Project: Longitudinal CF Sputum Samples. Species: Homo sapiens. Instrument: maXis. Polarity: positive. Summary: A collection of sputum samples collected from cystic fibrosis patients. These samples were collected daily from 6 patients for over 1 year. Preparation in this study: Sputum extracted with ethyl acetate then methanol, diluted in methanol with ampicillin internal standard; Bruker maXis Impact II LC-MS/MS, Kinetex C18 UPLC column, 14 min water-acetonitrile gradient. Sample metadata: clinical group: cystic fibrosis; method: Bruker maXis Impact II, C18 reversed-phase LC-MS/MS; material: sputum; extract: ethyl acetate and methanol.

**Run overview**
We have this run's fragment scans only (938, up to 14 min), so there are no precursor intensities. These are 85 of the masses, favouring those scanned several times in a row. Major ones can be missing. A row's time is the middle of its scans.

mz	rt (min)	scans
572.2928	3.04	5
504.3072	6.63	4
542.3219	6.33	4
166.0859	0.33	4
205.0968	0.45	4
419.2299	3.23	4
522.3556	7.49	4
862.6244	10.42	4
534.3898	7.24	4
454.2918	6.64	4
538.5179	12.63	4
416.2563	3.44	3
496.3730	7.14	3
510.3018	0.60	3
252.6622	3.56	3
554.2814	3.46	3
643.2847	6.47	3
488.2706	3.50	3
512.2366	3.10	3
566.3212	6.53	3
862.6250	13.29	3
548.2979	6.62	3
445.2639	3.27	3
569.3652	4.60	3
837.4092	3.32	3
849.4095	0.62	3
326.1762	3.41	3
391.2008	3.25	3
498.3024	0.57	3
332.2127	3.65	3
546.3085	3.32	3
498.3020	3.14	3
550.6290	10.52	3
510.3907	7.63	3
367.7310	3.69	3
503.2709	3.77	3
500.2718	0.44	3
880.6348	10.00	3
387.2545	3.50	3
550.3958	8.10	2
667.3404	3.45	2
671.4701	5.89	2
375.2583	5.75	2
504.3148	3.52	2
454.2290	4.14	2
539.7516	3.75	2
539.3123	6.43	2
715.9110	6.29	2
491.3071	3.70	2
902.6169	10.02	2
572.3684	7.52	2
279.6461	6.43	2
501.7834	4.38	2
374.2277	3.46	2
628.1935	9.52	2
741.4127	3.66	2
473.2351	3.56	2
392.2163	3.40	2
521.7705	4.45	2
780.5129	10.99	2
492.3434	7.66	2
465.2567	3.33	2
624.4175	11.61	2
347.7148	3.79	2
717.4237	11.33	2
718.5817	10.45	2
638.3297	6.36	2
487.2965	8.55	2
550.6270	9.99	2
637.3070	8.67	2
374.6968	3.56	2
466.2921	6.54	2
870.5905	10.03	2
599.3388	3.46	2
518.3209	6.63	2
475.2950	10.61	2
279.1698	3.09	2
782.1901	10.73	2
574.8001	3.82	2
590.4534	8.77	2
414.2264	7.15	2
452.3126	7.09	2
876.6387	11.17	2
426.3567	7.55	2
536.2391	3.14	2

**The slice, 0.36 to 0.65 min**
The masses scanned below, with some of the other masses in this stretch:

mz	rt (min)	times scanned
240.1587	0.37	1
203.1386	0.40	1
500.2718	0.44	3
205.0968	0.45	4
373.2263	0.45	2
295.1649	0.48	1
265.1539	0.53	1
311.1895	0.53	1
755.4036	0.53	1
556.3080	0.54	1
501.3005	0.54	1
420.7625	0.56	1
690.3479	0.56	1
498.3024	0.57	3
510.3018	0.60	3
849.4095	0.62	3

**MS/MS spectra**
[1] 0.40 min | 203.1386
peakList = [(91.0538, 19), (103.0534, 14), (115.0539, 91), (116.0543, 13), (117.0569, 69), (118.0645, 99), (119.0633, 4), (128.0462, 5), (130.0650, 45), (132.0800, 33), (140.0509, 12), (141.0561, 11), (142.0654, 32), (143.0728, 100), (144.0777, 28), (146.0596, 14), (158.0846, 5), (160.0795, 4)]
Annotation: Composition C9H19N2O3+; not identified further. Much of the strong signal is not assigned to this ion.

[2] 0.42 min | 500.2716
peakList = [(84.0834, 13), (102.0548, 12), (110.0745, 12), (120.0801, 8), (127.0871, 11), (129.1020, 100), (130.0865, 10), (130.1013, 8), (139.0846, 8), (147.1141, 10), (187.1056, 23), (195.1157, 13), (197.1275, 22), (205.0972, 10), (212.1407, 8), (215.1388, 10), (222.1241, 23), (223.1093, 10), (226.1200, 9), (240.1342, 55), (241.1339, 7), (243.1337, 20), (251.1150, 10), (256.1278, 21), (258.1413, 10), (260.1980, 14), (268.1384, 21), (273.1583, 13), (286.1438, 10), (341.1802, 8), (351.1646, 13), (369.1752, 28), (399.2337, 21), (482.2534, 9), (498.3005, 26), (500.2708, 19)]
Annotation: Fragments with one fitting formula: 130.0865 C6H12NO2+, 129.1020 C6H13N2O+, 120.0801 C8H10N+, 102.0548 C4H8NO2+. Ranked ion formulas (unconfirmed): C25H39N3NaO6+ 0.09.

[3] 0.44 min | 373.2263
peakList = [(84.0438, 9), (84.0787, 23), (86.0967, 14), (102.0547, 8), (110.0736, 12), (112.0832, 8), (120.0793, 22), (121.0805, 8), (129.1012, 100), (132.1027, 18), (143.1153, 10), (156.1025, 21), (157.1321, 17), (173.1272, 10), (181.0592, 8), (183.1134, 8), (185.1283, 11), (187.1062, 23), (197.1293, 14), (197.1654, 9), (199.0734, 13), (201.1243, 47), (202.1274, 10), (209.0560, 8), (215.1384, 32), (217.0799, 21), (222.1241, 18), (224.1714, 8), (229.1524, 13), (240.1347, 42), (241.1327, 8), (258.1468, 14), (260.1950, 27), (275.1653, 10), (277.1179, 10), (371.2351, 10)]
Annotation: Fragments with one fitting formula: 102.0547 C4H8NO2+, 86.0967 C5H12N+, 84.0438 C4H6NO+.

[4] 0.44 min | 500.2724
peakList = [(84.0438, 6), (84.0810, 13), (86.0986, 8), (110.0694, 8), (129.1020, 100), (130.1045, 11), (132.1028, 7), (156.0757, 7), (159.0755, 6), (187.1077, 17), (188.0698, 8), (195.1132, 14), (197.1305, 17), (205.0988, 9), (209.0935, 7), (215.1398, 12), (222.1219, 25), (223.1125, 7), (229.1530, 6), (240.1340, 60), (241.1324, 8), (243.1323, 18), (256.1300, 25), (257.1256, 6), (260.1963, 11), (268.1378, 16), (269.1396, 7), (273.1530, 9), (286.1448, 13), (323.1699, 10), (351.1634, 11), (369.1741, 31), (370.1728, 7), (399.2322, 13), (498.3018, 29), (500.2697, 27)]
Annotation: Fragments with one fitting formula: 159.0755 C6H11N2O3+, 129.1020 C6H13N2O+, 84.0810 C5H10N+, 84.0438 C4H6NO+.

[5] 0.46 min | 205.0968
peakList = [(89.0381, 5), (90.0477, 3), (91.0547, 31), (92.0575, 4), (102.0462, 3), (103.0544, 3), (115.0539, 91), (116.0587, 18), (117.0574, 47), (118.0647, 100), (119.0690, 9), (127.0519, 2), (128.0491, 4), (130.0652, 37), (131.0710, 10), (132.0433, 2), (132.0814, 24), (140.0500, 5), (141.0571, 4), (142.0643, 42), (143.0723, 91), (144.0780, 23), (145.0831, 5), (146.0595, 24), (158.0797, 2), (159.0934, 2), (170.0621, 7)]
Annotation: C11H13N2O2+; most likely C11H12N2O2 as [M+H]+. No structure assigned.
Peak formulas, by exact mass:
146.0595 C9H8NO+
143.0723 C10H9N+•
142.0643 C10H8N+
140.0500 C10H6N+
132.0814 C9H10N+
130.0652 C9H8N+
128.0491 C9H6N+
118.0647 C8H8N+
117.0574 C8H7N+•
115.0539 C9H7+
91.0547 C7H7+
89.0381 C7H5+

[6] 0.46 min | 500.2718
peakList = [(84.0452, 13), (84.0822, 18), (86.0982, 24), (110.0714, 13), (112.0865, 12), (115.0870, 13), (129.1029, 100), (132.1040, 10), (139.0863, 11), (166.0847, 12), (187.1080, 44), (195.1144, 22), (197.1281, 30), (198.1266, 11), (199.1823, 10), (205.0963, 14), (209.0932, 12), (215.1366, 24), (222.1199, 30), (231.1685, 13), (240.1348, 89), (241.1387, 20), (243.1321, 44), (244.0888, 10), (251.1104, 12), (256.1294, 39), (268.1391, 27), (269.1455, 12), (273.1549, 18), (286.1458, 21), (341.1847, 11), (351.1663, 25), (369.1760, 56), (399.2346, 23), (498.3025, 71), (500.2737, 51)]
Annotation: Fragments with one fitting formula: 139.0863 C7H11N2O+, 112.0865 C5H10N3+, 110.0714 C5H8N3+.

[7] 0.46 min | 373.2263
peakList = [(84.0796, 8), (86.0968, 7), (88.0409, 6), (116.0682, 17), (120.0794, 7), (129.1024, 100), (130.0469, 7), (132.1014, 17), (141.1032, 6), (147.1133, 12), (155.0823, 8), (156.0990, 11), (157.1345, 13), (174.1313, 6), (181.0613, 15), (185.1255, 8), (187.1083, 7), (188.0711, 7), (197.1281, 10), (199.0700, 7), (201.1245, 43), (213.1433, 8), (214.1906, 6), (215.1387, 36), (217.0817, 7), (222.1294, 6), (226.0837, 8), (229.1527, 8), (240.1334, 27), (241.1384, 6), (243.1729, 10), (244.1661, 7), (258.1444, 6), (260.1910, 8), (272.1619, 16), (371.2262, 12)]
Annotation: Fragments with one fitting formula: 132.1014 C6H14NO2+, 129.1024 C6H13N2O+, 86.0968 C5H12N+.

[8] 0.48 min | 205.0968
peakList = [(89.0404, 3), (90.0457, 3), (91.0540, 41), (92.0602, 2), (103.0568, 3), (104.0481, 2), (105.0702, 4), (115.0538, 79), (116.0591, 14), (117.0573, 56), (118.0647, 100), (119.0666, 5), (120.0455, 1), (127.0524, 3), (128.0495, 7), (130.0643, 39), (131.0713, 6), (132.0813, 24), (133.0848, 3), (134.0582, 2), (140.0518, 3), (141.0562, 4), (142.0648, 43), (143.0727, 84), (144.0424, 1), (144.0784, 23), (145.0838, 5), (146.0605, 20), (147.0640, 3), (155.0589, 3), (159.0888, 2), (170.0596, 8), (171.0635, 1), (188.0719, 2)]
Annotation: C11H13N2O2+; most likely C11H12N2O2 as [M+H]+. No structure assigned.
Peak formulas, by exact mass:
170.0596 C11H8NO+
146.0605 C9H8NO+
143.0727 C10H9N+•
142.0648 C10H8N+
132.0813 C9H10N+
130.0643 C9H8N+
128.0495 C9H6N+
118.0647 C8H8N+
117.0573 C8H7N+•
115.0538 C9H7+
91.0540 C7H7+

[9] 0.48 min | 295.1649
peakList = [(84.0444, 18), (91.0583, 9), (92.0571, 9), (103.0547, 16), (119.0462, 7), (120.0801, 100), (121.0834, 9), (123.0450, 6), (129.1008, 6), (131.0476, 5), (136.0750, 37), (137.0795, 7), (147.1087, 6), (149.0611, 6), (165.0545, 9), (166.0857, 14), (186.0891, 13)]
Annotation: C15H23N2O4+; most likely C15H22N2O4 as [M+H]+. No structure assigned. Likely class: Carboxylic acids and derivatives.
Structure candidates for C15H22N2O4 [M+H]+, most likely first:
0.14 2-(6-aminohexanoylamino)-3-(4-hydroxyphenyl)propanoic acid, NCCCCCC(=O)NC(Cc1ccc(O)cc1)C(=O)O
0.13 H-Leu-Tyr-OH, CC(C)CC(N)C(=O)NC(Cc1ccc(O)cc1)C(=O)O
0.04 Ile-Tyr, CCC(C)C(N)C(=O)NC(Cc1ccc(O)cc1)C(=O)O
0.69 none of these
Peak formulas, by exact mass:
166.0857 C9H12NO2+
165.0545 C9H9O3+
136.0750 C8H10NO+
120.0801 C8H10N+
103.0547 C8H7+
84.0444 C4H6NO+

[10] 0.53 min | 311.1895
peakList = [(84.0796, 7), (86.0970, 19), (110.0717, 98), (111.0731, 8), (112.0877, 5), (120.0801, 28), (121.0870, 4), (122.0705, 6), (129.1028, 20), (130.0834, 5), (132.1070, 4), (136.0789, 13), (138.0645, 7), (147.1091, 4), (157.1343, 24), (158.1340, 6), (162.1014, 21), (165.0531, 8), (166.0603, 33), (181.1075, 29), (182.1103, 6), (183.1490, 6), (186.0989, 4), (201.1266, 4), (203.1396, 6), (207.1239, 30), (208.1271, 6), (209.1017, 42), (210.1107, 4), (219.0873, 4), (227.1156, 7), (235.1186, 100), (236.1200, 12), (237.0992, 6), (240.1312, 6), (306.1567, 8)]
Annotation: Fragments with one fitting formula: 122.0705 C6H8N3+, 120.0801 C8H10N+.

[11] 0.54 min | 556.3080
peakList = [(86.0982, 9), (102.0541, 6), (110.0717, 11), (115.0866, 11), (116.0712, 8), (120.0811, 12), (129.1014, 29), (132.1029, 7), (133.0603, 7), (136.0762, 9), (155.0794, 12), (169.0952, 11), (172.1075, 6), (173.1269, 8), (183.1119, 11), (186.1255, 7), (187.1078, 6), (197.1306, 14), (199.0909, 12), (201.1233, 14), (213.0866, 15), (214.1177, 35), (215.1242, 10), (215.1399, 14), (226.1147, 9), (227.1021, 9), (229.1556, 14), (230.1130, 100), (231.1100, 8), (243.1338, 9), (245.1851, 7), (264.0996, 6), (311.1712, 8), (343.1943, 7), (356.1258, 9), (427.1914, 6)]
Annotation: Fragments with one fitting formula: 172.1075 C7H14N3O2+, 120.0811 C8H10N+, 115.0866 C5H11N2O+, 102.0541 C4H8NO2+.

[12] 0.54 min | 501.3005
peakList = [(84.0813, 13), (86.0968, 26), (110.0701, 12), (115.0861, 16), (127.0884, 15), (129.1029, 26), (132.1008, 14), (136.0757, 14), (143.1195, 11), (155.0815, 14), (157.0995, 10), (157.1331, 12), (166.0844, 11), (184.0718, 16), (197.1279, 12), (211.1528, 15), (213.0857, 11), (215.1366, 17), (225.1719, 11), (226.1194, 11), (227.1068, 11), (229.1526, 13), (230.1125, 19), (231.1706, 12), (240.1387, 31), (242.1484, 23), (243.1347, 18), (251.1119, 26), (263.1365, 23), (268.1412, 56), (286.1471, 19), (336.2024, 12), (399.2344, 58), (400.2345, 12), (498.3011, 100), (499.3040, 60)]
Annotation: Fragments with one fitting formula: 157.1331 C8H17N2O+, 155.0815 C7H11N2O2+, 136.0757 C8H10NO+, 115.0861 C5H11N2O+, 86.0968 C5H12N+.

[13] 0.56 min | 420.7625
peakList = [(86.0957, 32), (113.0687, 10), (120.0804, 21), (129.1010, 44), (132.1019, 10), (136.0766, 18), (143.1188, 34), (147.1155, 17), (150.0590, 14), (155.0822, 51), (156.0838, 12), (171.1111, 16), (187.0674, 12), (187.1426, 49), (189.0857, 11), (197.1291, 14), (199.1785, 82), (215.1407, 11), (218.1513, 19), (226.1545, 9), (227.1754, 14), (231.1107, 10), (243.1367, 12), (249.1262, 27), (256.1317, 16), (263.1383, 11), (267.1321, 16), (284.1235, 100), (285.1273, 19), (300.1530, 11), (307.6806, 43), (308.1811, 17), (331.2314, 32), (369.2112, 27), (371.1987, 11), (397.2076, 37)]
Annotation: Fragments with one fitting formula: 132.1019 C6H14NO2+, 120.0804 C8H10N+, 86.0957 C5H12N+.

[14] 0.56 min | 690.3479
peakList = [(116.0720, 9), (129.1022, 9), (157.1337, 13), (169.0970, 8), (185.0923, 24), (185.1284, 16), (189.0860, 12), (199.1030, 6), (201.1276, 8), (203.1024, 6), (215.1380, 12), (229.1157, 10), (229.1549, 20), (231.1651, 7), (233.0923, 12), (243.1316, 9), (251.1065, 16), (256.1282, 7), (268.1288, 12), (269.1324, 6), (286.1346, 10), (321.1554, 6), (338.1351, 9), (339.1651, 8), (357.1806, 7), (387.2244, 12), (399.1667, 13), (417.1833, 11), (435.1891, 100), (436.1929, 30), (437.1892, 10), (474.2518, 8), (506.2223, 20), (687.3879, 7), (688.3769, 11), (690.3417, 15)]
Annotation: Fragments with one fitting formula: 169.0970 C8H13N2O2+, 157.1337 C8H17N2O+, 129.1022 C6H13N2O+.

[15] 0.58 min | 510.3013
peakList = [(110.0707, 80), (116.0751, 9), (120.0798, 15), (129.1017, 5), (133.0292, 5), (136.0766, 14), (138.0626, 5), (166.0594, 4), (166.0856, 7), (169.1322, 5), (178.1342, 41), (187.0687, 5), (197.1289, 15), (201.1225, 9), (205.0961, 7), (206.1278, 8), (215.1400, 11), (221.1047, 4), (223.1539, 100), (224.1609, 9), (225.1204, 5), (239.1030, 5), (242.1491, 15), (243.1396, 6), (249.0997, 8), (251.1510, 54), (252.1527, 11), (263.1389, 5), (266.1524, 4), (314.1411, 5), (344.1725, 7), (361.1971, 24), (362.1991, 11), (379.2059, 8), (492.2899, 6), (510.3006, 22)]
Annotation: C23H40N7O6+; most likely C23H39N7O6 as [M+H]+. No structure assigned.
Peak formulas, by exact mass:
510.3006 precursor
492.2899 C23H38N7O5+
361.1971 C17H25N6O3+
263.1389 C14H19N2O3+
251.1510 C14H21NO3+•
242.1491 C11H20N3O3+
206.1278 C11H16N3O+
205.0961 C11H13N2O2+
201.1225 C9H17N2O3+
197.1289 C10H17N2O2+
178.1342 C10H16N3+
166.0856 C9H12NO2+
129.1017 C6H13N2O+
120.0798 C8H10N+
110.0707 C5H8N3+

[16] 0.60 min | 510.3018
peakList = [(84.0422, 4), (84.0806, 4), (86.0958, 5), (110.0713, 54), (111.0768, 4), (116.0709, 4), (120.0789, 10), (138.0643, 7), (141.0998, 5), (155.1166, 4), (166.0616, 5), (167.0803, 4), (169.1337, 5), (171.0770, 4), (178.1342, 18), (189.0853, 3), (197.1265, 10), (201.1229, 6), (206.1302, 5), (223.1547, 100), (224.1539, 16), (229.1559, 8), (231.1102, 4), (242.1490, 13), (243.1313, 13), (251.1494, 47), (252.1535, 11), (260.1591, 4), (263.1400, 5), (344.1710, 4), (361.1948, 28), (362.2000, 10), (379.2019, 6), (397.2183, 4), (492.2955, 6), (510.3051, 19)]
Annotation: C23H40N7O6+; most likely C23H39N7O6 as [M+H]+. No structure assigned.
Peak formulas, by exact mass:
510.3051 precursor
397.2183 C17H29N6O5+
361.1948 C14H27N5O6+•
260.1591 C11H22N3O4+
243.1313 C9H17N5O3+•
242.1490 C11H20N3O3+
223.1547 C11H19N4O+
201.1229 C9H17N2O3+
197.1265 C8H15N5O+•
178.1342 C10H16N3+
169.1337 C9H17N2O+
167.0803 C8H11N2O2+
166.0616 C7H8N3O2+
116.0709 C5H10NO2+
110.0713 C5H8N3+
86.0958 C5H12N+

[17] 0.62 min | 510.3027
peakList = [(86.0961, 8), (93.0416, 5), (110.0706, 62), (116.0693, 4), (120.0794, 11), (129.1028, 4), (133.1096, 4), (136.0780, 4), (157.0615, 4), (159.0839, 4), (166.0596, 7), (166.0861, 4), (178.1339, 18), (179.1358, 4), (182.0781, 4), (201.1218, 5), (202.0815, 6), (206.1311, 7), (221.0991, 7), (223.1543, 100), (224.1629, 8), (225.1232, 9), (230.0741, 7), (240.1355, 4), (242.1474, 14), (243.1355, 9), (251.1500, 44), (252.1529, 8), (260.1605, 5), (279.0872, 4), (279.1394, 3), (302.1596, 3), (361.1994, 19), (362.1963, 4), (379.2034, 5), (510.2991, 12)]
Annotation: C23H40N7O6+; most likely C23H39N7O6 as [M+H]+. No structure assigned.
Peak formulas, by exact mass:
510.2991 precursor
251.1500 C12H19N4O2+
243.1355 C12H15N6+
242.1474 C9H18N6O2+•
225.1232 C11H17N2O3+
202.0815 C7H12N3O4+
178.1339 C10H16N3+
110.0706 C5H8N3+
86.0961 C5H12N+

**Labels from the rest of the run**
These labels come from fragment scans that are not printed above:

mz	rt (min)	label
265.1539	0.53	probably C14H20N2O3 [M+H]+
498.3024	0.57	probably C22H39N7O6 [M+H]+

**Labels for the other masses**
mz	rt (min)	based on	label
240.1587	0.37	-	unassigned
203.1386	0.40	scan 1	probably C9H19N2O3+ (the spectrum may be mixed)
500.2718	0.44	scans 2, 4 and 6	unassigned
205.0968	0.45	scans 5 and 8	probably C11H12N2O2 [M+H]+
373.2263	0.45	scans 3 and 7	unassigned
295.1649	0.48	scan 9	probably C15H22N2O4 [M+H]+
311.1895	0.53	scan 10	unassigned
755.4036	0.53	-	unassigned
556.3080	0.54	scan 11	unassigned
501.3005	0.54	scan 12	unassigned
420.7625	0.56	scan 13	unassigned
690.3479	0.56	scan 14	unassigned
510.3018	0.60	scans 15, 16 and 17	probably C23H39N7O6 [M+H]+
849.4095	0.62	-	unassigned